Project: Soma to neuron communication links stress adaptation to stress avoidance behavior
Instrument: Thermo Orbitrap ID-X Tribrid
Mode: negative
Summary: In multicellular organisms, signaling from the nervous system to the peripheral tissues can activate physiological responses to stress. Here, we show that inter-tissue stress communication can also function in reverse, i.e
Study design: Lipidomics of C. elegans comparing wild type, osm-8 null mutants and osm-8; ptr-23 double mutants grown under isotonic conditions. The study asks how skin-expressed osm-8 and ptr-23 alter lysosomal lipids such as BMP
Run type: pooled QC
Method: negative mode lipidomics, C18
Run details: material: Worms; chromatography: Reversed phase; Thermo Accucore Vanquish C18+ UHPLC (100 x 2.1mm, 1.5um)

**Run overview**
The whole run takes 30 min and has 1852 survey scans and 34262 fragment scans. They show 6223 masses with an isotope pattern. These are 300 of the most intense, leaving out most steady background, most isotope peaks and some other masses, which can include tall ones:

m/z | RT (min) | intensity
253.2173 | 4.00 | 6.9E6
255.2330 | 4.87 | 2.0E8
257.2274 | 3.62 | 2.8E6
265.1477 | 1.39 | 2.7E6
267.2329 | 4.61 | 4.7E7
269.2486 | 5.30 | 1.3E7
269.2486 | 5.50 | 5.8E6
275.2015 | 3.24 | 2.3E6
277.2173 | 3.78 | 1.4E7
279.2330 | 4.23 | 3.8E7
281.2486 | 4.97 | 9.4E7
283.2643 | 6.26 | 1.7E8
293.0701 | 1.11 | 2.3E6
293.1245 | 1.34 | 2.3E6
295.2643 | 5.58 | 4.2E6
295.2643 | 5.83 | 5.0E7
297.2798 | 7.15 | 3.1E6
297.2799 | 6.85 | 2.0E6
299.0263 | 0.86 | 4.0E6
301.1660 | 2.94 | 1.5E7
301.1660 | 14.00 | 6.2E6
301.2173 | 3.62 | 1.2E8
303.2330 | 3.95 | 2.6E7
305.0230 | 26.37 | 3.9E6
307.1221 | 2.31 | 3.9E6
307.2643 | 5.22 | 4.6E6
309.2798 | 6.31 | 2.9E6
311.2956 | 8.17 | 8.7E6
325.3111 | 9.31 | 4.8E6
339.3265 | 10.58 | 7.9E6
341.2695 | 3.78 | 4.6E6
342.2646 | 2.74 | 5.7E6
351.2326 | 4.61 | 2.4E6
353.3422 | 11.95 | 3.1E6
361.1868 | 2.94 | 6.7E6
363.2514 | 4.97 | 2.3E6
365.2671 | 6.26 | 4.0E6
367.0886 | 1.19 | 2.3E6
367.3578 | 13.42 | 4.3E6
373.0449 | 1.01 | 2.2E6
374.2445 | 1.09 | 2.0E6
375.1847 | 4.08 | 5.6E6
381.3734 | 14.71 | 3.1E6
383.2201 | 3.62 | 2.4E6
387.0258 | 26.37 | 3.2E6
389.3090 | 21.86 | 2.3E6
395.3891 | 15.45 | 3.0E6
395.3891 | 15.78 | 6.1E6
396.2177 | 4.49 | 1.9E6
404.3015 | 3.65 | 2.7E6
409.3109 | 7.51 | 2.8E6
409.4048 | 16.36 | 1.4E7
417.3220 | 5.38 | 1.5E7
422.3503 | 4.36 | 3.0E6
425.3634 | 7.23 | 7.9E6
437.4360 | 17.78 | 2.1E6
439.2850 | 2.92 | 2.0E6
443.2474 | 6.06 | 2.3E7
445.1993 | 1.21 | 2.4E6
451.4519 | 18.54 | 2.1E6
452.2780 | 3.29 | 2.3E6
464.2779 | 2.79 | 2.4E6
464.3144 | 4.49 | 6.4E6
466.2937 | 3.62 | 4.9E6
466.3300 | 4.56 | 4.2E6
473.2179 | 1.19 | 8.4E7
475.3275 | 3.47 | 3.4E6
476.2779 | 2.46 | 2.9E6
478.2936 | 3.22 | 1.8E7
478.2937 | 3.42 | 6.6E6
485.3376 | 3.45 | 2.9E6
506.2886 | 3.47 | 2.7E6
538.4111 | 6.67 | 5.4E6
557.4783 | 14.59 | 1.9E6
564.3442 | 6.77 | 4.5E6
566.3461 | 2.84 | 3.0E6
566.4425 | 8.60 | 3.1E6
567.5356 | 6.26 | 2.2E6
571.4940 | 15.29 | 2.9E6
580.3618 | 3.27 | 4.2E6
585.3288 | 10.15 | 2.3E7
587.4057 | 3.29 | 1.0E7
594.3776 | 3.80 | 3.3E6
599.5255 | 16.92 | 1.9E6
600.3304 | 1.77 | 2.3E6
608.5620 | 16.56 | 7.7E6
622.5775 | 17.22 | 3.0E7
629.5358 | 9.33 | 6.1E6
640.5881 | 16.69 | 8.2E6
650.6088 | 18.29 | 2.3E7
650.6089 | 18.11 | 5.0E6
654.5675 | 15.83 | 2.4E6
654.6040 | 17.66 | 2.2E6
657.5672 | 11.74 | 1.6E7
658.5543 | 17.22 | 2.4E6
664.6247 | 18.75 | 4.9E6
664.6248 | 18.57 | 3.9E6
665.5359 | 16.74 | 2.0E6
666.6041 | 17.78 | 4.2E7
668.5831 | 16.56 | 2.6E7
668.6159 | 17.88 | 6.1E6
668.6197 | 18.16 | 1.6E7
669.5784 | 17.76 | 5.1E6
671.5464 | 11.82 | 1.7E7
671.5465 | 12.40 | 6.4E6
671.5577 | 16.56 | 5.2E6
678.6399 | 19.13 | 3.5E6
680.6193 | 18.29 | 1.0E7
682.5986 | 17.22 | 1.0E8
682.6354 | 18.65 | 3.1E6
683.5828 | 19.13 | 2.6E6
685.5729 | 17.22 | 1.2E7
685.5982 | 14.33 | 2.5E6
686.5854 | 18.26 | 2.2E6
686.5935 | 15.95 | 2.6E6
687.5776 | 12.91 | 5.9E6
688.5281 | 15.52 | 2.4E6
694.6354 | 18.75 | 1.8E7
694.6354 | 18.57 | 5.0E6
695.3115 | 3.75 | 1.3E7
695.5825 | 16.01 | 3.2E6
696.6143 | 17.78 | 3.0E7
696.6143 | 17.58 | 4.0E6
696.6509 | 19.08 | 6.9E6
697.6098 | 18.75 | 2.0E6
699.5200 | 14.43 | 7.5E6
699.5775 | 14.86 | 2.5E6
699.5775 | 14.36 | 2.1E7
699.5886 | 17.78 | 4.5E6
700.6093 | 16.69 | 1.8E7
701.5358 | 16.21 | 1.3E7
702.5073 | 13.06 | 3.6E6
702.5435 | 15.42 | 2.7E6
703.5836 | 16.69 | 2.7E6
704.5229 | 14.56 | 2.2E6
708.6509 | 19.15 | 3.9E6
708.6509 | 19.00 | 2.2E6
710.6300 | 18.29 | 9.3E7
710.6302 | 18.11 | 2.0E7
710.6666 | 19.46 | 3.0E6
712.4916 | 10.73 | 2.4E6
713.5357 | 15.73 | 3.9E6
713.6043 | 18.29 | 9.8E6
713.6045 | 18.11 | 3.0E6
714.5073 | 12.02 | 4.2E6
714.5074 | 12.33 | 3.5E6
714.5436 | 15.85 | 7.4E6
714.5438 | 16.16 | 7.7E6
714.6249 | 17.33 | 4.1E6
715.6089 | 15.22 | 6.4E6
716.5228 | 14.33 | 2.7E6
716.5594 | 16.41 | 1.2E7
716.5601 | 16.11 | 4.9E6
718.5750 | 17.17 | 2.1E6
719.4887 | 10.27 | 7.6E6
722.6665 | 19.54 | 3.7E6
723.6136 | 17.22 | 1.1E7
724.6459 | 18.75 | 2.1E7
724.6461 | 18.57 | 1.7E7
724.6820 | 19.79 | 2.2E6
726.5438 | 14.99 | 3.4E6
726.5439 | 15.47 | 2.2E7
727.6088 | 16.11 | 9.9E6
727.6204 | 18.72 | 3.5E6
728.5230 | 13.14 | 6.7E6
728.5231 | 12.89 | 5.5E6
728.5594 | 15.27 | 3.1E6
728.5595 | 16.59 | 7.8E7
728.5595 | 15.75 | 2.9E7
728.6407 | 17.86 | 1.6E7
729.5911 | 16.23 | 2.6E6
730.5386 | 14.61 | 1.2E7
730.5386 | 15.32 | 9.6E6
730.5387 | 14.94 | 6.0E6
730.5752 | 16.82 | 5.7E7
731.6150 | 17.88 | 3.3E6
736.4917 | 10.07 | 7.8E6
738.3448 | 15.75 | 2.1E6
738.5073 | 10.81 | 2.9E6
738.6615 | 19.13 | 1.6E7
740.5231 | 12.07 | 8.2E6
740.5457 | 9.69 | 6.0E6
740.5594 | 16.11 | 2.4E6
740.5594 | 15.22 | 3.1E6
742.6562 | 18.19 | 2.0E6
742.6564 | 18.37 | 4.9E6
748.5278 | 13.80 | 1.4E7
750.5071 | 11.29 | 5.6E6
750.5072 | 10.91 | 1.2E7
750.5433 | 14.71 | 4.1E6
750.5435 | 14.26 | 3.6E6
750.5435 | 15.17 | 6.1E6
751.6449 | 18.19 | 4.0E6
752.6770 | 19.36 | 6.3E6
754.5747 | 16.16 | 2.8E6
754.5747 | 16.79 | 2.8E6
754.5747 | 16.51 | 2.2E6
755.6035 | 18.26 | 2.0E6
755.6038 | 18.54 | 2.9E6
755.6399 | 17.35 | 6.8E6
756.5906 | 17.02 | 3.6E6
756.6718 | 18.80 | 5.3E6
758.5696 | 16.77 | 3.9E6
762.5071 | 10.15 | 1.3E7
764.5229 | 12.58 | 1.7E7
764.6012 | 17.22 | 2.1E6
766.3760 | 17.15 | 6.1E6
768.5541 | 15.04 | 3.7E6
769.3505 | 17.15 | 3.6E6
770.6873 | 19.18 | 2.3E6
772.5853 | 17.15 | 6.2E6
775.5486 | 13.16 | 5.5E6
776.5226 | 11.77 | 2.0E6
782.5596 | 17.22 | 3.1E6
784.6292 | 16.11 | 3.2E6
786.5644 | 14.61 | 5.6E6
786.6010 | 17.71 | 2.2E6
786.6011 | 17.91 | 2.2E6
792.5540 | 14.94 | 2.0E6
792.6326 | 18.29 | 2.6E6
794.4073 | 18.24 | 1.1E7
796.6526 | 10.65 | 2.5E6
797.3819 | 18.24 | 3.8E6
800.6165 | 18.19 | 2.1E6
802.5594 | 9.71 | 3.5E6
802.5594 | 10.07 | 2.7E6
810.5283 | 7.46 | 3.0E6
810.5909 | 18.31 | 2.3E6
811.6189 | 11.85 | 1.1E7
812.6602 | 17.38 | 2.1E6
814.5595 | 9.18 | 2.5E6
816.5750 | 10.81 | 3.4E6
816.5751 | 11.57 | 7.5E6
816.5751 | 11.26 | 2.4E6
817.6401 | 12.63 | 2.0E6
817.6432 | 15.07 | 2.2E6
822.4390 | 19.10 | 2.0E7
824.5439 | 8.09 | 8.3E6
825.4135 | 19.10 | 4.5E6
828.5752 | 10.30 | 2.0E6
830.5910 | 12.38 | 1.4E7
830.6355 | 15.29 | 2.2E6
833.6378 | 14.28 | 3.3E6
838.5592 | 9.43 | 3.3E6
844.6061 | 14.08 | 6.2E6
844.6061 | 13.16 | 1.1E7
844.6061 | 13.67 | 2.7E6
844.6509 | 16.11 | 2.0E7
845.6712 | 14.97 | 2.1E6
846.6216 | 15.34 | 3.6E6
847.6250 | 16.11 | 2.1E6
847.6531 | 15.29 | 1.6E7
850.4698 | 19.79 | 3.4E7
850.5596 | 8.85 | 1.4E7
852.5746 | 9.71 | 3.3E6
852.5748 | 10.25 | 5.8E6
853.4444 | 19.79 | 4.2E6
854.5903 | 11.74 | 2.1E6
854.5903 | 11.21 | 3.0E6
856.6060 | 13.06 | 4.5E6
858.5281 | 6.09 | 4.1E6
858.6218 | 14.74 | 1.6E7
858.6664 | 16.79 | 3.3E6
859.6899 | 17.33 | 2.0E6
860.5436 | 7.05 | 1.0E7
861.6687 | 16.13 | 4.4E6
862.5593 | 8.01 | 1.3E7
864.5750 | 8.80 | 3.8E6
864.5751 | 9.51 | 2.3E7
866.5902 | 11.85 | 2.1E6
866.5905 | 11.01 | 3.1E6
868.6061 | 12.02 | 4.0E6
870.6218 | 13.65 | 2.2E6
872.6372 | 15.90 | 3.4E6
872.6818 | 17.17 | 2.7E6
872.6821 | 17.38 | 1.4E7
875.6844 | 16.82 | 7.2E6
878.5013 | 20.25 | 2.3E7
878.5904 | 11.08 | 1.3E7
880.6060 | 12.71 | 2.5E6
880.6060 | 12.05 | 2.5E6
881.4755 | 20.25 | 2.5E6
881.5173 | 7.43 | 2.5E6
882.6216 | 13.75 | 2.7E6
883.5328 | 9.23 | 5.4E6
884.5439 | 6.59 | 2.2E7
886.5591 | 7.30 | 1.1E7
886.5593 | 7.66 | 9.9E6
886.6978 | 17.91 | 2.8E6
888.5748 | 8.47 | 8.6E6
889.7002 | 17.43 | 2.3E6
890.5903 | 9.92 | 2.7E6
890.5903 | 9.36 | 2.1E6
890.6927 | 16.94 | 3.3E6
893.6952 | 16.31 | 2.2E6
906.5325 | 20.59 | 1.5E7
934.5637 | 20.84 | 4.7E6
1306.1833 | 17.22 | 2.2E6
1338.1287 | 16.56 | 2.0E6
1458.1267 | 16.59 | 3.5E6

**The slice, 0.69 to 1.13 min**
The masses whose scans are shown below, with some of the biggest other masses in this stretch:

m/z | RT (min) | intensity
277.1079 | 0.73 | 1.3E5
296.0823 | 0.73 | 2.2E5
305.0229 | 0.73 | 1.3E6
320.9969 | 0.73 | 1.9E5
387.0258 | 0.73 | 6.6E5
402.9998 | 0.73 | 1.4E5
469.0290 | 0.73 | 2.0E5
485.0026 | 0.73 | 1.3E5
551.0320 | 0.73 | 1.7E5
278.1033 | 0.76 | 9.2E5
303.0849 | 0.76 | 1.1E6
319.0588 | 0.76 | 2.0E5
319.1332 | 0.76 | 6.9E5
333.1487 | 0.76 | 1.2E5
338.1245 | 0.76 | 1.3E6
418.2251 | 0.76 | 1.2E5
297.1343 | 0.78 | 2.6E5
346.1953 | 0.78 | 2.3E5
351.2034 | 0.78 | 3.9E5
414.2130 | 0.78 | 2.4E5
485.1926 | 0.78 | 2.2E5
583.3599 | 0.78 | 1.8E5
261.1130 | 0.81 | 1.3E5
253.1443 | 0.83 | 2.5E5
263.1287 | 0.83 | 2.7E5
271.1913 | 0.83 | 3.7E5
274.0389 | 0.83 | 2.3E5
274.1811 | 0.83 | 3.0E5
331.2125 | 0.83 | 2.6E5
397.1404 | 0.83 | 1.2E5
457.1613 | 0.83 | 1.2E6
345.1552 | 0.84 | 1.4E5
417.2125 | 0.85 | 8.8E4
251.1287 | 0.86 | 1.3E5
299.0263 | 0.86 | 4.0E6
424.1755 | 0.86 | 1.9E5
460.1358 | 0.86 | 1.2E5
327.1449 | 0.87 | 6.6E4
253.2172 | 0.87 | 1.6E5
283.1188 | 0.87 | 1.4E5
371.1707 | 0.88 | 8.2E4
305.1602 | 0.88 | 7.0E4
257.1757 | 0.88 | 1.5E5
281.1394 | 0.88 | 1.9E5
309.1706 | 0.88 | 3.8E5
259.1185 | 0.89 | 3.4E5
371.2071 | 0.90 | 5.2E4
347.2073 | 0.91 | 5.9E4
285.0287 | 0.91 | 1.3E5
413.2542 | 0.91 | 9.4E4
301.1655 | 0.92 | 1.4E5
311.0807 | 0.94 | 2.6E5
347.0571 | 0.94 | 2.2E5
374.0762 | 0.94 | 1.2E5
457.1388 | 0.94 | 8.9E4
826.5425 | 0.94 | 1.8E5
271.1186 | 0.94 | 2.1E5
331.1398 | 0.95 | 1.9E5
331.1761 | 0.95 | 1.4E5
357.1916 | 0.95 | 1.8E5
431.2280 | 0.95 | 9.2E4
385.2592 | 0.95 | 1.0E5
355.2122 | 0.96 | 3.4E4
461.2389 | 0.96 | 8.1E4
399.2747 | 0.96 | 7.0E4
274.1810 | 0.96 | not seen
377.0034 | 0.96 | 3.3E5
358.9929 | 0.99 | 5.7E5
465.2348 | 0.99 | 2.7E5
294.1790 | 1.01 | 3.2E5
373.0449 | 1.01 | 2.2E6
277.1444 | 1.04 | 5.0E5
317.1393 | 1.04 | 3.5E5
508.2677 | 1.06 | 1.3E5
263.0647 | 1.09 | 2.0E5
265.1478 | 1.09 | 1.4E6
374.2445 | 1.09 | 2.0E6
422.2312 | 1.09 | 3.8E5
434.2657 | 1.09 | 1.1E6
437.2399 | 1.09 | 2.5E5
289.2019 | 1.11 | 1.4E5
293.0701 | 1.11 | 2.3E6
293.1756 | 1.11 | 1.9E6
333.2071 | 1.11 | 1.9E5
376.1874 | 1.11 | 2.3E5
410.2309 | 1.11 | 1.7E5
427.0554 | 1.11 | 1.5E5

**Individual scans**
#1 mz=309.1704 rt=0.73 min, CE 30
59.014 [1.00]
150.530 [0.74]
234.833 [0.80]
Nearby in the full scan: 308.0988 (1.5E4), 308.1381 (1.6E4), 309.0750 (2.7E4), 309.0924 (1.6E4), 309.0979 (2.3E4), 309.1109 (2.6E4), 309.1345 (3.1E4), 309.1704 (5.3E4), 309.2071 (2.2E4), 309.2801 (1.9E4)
Best ion formula, uncertain: C17H25O5-. Another ion of the same compound would help confirm this. The spectrum may be mixed.

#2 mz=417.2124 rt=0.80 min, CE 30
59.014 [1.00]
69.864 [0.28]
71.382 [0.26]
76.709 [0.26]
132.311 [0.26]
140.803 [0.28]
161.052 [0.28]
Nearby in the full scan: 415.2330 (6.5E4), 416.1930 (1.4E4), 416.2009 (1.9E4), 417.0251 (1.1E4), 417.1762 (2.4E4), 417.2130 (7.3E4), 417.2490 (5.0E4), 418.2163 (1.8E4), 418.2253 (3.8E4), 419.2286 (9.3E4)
The ion is C20H33O9-. A better scan would help confirm this. Some main peaks are unassigned, so the spectrum may be mixed. The spectrum may be mixed.

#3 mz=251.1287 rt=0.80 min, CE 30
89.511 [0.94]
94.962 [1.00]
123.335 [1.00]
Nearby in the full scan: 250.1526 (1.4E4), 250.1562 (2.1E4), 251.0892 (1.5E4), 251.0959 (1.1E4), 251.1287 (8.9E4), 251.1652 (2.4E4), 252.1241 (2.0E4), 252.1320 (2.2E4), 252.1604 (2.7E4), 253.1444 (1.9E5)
Best ion formula, uncertain: C14H19O4-. A better scan would help confirm this. Some main peaks are unassigned, so the spectrum may be mixed.

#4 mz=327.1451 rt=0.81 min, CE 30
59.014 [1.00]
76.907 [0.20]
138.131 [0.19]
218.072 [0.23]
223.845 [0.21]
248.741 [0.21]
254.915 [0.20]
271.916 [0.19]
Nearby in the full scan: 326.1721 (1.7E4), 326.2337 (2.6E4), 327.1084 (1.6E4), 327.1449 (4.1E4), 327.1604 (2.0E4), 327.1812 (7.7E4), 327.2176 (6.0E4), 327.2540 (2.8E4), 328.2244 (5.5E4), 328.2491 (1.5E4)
Best ion formula, uncertain: C16H23O7-. A better scan would help confirm this. Some main peaks are unassigned, so the spectrum may be mixed. The spectrum may be mixed.

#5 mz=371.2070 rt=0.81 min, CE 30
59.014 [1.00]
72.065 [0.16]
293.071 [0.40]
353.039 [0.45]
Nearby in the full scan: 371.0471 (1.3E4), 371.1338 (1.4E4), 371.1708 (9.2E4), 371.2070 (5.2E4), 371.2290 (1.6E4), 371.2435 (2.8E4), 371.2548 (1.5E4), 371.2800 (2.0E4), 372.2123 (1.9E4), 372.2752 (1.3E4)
The ion is C19H31O7-. Some main peaks are unassigned, so the spectrum may be mixed. The spectrum may be mixed.

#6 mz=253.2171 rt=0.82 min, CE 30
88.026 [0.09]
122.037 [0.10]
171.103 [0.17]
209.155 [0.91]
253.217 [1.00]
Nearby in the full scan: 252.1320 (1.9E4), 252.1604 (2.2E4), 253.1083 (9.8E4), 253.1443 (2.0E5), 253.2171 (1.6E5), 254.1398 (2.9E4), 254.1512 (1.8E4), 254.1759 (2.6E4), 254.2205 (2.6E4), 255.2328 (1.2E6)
Likely formula C16H30O2 ([M-H]-, ion C16H29O2-). Confidence 0.74. The spectrum may be mixed.
Peak formulas, by exact mass: 209.155 = C13H21O2- (C3H8 lost) | 253.217 = C16H29O2- precursor

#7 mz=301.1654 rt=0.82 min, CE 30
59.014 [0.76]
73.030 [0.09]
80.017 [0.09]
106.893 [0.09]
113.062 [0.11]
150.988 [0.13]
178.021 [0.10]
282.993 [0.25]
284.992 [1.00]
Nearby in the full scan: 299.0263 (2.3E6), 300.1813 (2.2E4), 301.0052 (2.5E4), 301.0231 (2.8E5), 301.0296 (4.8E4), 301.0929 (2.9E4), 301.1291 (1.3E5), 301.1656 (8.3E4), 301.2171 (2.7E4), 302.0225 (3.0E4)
Best ion formula, uncertain: C15H25O6-. The spectrum may be mixed.

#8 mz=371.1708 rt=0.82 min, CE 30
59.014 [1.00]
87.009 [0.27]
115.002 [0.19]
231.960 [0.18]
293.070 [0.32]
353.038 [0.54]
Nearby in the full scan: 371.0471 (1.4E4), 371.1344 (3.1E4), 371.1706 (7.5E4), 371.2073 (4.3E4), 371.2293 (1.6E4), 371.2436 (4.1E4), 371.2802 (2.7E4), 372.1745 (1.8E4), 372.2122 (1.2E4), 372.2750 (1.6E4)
Best ion formula, uncertain: C18H27O8-. A better scan would help confirm this. Confidence 0.87. The spectrum may be mixed.
Peak formulas, by exact mass: 59.014 = C2H3O2- | 87.009 = C3H3O3-

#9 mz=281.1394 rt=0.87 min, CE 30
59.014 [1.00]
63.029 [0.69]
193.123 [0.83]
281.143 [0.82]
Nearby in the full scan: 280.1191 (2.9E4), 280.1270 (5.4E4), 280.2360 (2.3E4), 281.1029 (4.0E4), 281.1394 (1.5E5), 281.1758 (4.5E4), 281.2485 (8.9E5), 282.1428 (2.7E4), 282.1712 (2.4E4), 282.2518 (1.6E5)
The ion is C15H21O5-. Confidence 0.91.
Peak formulas, by exact mass: 59.014 = C2H3O2- | 193.123 = C12H17O2- (C3H4O3 lost)

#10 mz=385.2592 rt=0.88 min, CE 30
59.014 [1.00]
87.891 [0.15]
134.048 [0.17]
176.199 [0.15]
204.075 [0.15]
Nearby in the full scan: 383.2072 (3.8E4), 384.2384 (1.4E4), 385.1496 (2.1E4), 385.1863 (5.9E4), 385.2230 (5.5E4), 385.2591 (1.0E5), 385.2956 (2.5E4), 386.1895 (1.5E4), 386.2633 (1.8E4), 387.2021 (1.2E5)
The ion is C21H37O6-. Confidence 0.91.
Peak formulas, by exact mass: 59.014 = C2H3O2-

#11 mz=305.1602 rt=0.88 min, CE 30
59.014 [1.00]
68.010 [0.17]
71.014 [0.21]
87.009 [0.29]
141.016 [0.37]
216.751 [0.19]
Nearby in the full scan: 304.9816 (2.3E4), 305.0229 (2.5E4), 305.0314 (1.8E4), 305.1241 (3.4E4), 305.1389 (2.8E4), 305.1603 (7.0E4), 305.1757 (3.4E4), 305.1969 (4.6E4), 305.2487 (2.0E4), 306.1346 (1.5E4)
The ion is C14H25O7-. Confidence 0.97.
Peak formulas, by exact mass: 59.014 = C2H3O2- | 71.014 = C3H3O2- | 87.009 = C3H3O3-

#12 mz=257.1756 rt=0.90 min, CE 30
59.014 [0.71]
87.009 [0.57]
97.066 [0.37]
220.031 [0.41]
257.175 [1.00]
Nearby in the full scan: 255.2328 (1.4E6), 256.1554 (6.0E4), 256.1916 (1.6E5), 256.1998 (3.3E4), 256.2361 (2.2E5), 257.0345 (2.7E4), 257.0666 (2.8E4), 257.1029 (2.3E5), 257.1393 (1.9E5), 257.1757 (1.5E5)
Likely formula C14H26O4 ([M-H]-, ion C14H25O4-). Confidence 0.73. The spectrum may be mixed.
Peak formulas, by exact mass: 59.014 = C2H3O2- | 87.009 = C3H3O3- | 97.066 = C6H9O- | 257.175 = C14H25O4- precursor

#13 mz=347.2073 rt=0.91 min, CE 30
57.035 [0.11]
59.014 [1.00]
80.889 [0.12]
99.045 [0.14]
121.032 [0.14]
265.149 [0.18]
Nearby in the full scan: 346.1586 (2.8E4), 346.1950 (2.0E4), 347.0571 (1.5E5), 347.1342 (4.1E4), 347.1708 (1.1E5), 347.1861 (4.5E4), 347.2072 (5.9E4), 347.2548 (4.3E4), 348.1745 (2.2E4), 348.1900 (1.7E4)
Best ion formula, uncertain: C17H31O7-. Confidence 0.79. The spectrum may be mixed.
Peak formulas, by exact mass: 57.035 = C3H5O- | 59.014 = C2H3O2- | 99.045 = C5H7O2-

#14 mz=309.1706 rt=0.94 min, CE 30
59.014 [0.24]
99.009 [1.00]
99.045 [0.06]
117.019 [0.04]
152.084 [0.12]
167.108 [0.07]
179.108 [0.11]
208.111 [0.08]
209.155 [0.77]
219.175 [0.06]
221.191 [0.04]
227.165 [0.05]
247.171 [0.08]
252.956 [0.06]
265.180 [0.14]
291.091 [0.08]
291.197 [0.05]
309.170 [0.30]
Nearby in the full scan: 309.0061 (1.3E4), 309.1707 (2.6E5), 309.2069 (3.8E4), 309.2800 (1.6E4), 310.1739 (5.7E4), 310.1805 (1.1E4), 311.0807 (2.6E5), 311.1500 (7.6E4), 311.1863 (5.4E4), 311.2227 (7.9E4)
Best ion formula, uncertain: C17H25O5-. Confidence 0.54.
Peak formulas, by exact mass: 59.014 = C2H3O2- | 99.009 = C4H3O3- | 99.045 = C5H7O2- | 117.019 = C4H5O4- | 152.084 = C9H12O2-• | 167.108 = C10H15O2- | 179.108 = C11H15O2- | 209.155 = C13H21O2- | 219.175 = C15H23O- (C2H2O4 lost) | 221.191 = C15H25O- (C2O4 lost) | 227.165 = C13H23O3- (C4H2O2 lost) | 247.171 = C16H23O2- (CH2O3 lost) | 265.180 = C16H25O3- (CO2 lost) | 309.170 = C17H25O5- precursor

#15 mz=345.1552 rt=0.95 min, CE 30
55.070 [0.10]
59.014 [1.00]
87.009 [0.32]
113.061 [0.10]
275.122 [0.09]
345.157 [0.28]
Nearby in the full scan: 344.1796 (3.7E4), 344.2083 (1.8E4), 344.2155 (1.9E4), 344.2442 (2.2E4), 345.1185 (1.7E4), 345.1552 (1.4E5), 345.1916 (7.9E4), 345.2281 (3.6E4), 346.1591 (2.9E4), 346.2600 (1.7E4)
The ion is C16H25O8-. Confidence 0.91.
Peak formulas, by exact mass: 59.014 = C2H3O2- | 87.009 = C3H3O3- | 113.061 = C6H9O2- | 345.157 = C16H25O8- precursor

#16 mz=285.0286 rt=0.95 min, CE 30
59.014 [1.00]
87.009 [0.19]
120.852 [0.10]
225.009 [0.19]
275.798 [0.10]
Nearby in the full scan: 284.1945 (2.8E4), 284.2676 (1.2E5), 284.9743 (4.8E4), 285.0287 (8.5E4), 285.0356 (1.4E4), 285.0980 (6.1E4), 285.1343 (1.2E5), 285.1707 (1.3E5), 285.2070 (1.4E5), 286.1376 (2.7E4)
No formula scored well. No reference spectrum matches. The spectrum may be mixed.

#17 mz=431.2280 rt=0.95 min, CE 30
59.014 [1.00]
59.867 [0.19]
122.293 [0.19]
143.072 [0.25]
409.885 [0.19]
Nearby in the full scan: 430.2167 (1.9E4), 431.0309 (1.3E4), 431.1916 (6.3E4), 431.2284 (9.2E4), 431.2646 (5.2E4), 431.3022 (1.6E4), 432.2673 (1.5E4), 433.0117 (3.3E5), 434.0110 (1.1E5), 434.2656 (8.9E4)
Best ion formula, uncertain: C21H35O9-. Confidence 0.54. The spectrum may be mixed.
Peak formulas, by exact mass: 59.014 = C2H3O2- | 143.072 = C7H11O3-

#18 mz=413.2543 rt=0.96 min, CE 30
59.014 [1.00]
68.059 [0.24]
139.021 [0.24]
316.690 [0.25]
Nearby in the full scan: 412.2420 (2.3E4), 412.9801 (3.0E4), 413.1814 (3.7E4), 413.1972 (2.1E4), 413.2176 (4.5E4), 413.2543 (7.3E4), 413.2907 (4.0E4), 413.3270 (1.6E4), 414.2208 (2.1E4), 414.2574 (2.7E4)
Best ion formula, uncertain: C22H37O7-. Confidence 0.83. The spectrum may be mixed.
Peak formulas, by exact mass: 59.014 = C2H3O2-

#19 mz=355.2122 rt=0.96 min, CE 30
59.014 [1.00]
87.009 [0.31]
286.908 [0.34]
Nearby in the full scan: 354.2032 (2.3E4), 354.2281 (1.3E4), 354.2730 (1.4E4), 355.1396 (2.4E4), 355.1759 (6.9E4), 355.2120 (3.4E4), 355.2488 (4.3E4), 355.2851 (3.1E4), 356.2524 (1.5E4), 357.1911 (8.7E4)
The ion is C19H31O6-. Confidence 0.94.
Peak formulas, by exact mass: 59.014 = C2H3O2- | 87.009 = C3H3O3-

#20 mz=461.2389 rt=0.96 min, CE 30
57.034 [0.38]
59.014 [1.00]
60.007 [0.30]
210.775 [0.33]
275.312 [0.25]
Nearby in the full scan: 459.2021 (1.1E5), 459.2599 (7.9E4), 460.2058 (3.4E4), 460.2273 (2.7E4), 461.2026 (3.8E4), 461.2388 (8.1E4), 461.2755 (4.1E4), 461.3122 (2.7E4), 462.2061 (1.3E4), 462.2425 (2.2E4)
Best ion formula, uncertain: C22H37O10-. A better scan would help confirm this. Confidence 0.88. The spectrum may be mixed.
Peak formulas, by exact mass: 57.034 = C3H5O- | 59.014 = C2H3O2-

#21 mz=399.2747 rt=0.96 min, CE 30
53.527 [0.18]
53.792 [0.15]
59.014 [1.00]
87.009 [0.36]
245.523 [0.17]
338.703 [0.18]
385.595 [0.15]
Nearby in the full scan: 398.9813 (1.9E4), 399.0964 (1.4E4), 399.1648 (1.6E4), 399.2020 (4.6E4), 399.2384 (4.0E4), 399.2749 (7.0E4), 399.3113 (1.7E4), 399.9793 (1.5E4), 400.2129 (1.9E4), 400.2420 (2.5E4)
The ion is C22H39O6-. Confidence 0.98. The spectrum may be mixed.
Peak formulas, by exact mass: 59.014 = C2H3O2- | 87.009 = C3H3O3-

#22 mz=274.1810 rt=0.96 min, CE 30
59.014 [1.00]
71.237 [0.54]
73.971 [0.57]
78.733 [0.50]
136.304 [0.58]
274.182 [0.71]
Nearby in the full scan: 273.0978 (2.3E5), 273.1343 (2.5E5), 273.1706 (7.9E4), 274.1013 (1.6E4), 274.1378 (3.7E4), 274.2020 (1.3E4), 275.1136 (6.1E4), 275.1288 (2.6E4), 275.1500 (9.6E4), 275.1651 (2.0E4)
Best ion formula, uncertain: C17H24NO2-. A better scan would help confirm this. Some main peaks are unassigned, so the spectrum may be mixed.

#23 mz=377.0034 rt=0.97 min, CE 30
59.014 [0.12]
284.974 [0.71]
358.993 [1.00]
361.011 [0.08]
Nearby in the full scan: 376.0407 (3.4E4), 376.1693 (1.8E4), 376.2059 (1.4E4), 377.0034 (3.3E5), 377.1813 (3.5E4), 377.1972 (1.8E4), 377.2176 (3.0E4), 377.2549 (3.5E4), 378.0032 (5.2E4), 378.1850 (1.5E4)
Precursor loses H2O to 358.993. No formula scored well. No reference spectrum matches.

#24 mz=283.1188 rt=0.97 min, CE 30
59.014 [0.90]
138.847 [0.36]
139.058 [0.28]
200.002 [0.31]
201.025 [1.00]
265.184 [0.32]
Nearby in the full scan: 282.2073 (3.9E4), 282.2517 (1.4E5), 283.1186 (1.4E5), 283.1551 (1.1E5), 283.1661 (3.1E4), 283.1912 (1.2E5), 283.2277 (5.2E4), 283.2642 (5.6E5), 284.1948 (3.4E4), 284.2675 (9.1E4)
Best ion formula, uncertain: C14H19O6-. Another ion of the same compound would help confirm this. The spectrum may be mixed.

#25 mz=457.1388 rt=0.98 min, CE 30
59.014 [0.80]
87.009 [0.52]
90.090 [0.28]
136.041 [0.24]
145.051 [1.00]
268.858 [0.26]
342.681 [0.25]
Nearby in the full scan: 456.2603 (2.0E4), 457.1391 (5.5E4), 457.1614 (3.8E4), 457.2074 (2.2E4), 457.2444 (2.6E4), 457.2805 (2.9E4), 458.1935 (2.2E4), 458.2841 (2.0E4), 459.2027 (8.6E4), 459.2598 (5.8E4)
No formula scored well. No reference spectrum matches. The spectrum may be mixed.

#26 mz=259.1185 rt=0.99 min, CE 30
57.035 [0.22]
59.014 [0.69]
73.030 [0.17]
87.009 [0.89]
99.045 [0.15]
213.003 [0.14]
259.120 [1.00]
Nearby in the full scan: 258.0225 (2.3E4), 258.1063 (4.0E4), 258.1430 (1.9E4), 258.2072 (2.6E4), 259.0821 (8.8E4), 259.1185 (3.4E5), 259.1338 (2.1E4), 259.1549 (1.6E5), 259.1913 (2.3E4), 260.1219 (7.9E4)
The ion is C12H19O6-. Confidence 1.00.
Peak formulas, by exact mass: 57.035 = C3H5O- | 59.014 = C2H3O2- | 73.030 = C3H5O2- | 87.009 = C3H3O3- | 99.045 = C5H7O2- | 259.120 = C12H19O6- precursor

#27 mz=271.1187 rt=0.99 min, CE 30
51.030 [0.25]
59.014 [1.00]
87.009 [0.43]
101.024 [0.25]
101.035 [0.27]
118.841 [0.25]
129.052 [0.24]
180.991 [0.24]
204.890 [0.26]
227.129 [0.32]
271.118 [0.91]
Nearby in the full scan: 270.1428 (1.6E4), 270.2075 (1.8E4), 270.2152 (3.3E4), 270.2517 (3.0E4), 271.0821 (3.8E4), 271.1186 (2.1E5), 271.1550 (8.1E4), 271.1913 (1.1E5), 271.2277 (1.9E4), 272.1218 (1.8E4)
The ion is C13H19O6-. A better scan would help confirm this. Confidence 0.96. The spectrum may be mixed.
Peak formulas, by exact mass: 59.014 = C2H3O2- | 87.009 = C3H3O3- | 101.024 = C4H5O3- | 227.129 = C12H19O4- (CO2 lost) | 271.118 = C13H19O6- precursor

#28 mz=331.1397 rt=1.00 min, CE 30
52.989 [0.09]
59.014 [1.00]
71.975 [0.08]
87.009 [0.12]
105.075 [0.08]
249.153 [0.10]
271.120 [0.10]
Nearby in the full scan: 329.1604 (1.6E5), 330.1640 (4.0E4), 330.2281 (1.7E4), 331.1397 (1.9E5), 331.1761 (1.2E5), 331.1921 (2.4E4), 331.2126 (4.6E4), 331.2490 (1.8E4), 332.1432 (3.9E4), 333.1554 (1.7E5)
The ion is C15H23O8-. Confidence 0.99.
Peak formulas, by exact mass: 59.014 = C2H3O2- | 87.009 = C3H3O3-

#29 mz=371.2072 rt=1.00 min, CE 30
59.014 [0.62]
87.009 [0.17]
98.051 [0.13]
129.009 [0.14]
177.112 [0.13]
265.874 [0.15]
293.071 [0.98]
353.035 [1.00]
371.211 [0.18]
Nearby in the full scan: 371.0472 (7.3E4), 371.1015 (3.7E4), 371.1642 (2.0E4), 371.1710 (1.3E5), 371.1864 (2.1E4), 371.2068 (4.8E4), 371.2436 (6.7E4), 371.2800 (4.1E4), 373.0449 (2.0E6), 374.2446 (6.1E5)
Best ion formula, uncertain: C19H31O7-. A better scan would help confirm this. Some main peaks are unassigned, so the spectrum may be mixed. The spectrum may be mixed.

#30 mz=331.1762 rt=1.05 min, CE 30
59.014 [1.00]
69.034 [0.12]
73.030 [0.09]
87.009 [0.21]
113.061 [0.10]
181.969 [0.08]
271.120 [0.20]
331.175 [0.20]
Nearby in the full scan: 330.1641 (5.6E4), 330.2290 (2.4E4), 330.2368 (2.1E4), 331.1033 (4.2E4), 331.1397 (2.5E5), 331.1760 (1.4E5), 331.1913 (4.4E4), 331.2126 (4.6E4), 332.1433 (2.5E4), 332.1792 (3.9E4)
The ion is C16H27O7-. Confidence 0.98.
Peak formulas, by exact mass: 59.014 = C2H3O2- | 69.034 = C4H5O- | 73.030 = C3H5O2- | 87.009 = C3H3O3- | 113.061 = C6H9O2- | 331.175 = C16H27O7- precursor

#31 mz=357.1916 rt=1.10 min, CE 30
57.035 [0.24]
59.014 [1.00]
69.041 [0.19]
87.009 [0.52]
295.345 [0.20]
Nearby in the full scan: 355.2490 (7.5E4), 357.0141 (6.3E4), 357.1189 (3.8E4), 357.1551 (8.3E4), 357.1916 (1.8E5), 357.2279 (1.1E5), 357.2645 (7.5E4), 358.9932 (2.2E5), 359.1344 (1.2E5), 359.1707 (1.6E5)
The ion is C18H29O7-. Confidence 0.96.
Peak formulas, by exact mass: 57.035 = C3H5O- | 59.014 = C2H3O2- | 87.009 = C3H3O3-

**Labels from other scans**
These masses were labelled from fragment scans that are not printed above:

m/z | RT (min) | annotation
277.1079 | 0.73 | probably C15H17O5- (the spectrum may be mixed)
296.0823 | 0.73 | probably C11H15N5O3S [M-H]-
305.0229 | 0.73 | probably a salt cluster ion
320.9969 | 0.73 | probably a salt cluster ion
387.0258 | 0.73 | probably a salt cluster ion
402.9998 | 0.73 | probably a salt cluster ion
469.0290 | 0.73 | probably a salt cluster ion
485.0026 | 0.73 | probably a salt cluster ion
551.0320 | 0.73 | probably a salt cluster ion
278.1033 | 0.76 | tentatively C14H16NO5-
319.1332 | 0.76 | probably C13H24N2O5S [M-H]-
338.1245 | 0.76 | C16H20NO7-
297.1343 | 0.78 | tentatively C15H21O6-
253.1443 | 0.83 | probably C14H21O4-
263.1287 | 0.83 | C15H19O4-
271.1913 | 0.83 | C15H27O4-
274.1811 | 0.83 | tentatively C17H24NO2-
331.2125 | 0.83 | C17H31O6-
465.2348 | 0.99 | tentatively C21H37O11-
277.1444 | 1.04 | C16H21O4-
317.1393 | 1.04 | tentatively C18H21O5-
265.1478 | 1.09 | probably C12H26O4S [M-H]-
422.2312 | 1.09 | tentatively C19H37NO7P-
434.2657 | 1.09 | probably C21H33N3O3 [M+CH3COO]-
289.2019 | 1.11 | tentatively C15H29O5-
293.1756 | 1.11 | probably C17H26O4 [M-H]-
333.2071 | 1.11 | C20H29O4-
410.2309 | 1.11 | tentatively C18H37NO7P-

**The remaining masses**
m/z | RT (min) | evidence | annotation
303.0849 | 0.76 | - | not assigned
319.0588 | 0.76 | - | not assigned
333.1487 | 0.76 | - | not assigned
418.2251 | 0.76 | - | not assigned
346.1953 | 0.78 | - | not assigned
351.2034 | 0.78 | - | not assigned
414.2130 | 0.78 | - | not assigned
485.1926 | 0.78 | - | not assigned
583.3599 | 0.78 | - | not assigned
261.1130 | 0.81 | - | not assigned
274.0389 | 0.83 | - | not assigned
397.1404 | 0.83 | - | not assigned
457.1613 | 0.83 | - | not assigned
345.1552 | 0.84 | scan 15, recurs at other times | C16H25O8- (perhaps background, or a peak's tail)
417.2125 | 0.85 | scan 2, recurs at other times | probably C20H33O9- (the spectrum may be mixed) (perhaps background, or a peak's tail)
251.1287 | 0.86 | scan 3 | tentatively C14H19O4- (the spectrum may be mixed)
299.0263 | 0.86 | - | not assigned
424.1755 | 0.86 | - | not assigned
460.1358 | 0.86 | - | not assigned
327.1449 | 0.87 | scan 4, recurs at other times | tentatively C16H23O7- (the spectrum may be mixed) (perhaps background, or a peak's tail)
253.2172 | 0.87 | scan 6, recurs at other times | probably C16H30O2 [M-H]- (the spectrum may be mixed) (perhaps background, or a peak's tail)
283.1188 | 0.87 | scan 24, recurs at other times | tentatively C14H19O6- (the spectrum may be mixed) (perhaps background, or a peak's tail)
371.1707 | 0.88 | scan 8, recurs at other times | tentatively C18H27O8- (the spectrum may be mixed) (perhaps background, or a peak's tail)
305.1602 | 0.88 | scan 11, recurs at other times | C14H25O7- (perhaps background, or a peak's tail)
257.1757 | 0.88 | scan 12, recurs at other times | probably C14H26O4 [M-H]- (the spectrum may be mixed) (perhaps background, or a peak's tail)
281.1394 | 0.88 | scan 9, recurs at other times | C15H21O5- (perhaps background, or a peak's tail)
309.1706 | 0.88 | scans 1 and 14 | tentatively C17H25O5- (the spectrum may be mixed)
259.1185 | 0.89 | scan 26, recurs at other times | C12H19O6- (perhaps background, or a peak's tail)
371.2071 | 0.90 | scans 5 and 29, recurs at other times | probably C19H31O7- (the spectrum may be mixed) (perhaps background, or a peak's tail)
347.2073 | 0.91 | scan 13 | tentatively C17H31O7- (the spectrum may be mixed)
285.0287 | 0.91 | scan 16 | not assigned
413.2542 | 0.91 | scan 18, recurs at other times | tentatively C22H37O7- (the spectrum may be mixed) (perhaps background, or a peak's tail)
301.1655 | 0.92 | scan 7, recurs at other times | tentatively C15H25O6- (the spectrum may be mixed) (perhaps background, or a peak's tail)
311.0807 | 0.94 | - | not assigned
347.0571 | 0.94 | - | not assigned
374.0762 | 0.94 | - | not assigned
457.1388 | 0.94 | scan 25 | not assigned
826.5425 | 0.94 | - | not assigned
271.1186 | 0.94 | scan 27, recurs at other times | probably C13H19O6- (the spectrum may be mixed) (perhaps background, or a peak's tail)
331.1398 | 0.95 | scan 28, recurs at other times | C15H23O8- (perhaps background, or a peak's tail)
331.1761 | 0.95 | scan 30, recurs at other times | C16H27O7- (perhaps background, or a peak's tail)
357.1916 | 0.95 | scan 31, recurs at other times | C18H29O7- (perhaps background, or a peak's tail)
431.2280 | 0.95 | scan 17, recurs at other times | tentatively C21H35O9- (the spectrum may be mixed) (perhaps background, or a peak's tail)
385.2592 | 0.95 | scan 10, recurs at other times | C21H37O6- (perhaps background, or a peak's tail)
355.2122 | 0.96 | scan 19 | C19H31O6-
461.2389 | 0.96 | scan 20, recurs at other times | tentatively C22H37O10- (the spectrum may be mixed) (perhaps background, or a peak's tail)
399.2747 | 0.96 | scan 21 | C22H39O6- (the spectrum may be mixed)
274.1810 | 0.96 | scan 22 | tentatively C17H24NO2- (the spectrum may be mixed) (not in the survey scan, so doubtful)
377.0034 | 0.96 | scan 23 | not assigned
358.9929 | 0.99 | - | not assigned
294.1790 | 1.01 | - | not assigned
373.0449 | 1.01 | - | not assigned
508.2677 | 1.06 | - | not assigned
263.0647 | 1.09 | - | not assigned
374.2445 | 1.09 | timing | probably [M-H]- of the molecule that gives 434.2657 (C21H33N3O3)
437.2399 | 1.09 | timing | probably [M+NO3]- of the molecule that gives 434.2657 (C21H33N3O3)
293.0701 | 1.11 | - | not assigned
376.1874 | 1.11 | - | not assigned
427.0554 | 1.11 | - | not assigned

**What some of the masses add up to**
- At 1.09 min, 3 masses probably come from one molecule, C21H33N3O3: 434.2657 [M+CH3COO]-, 374.2445 [M-H]- and 437.2399 [M+NO3]-.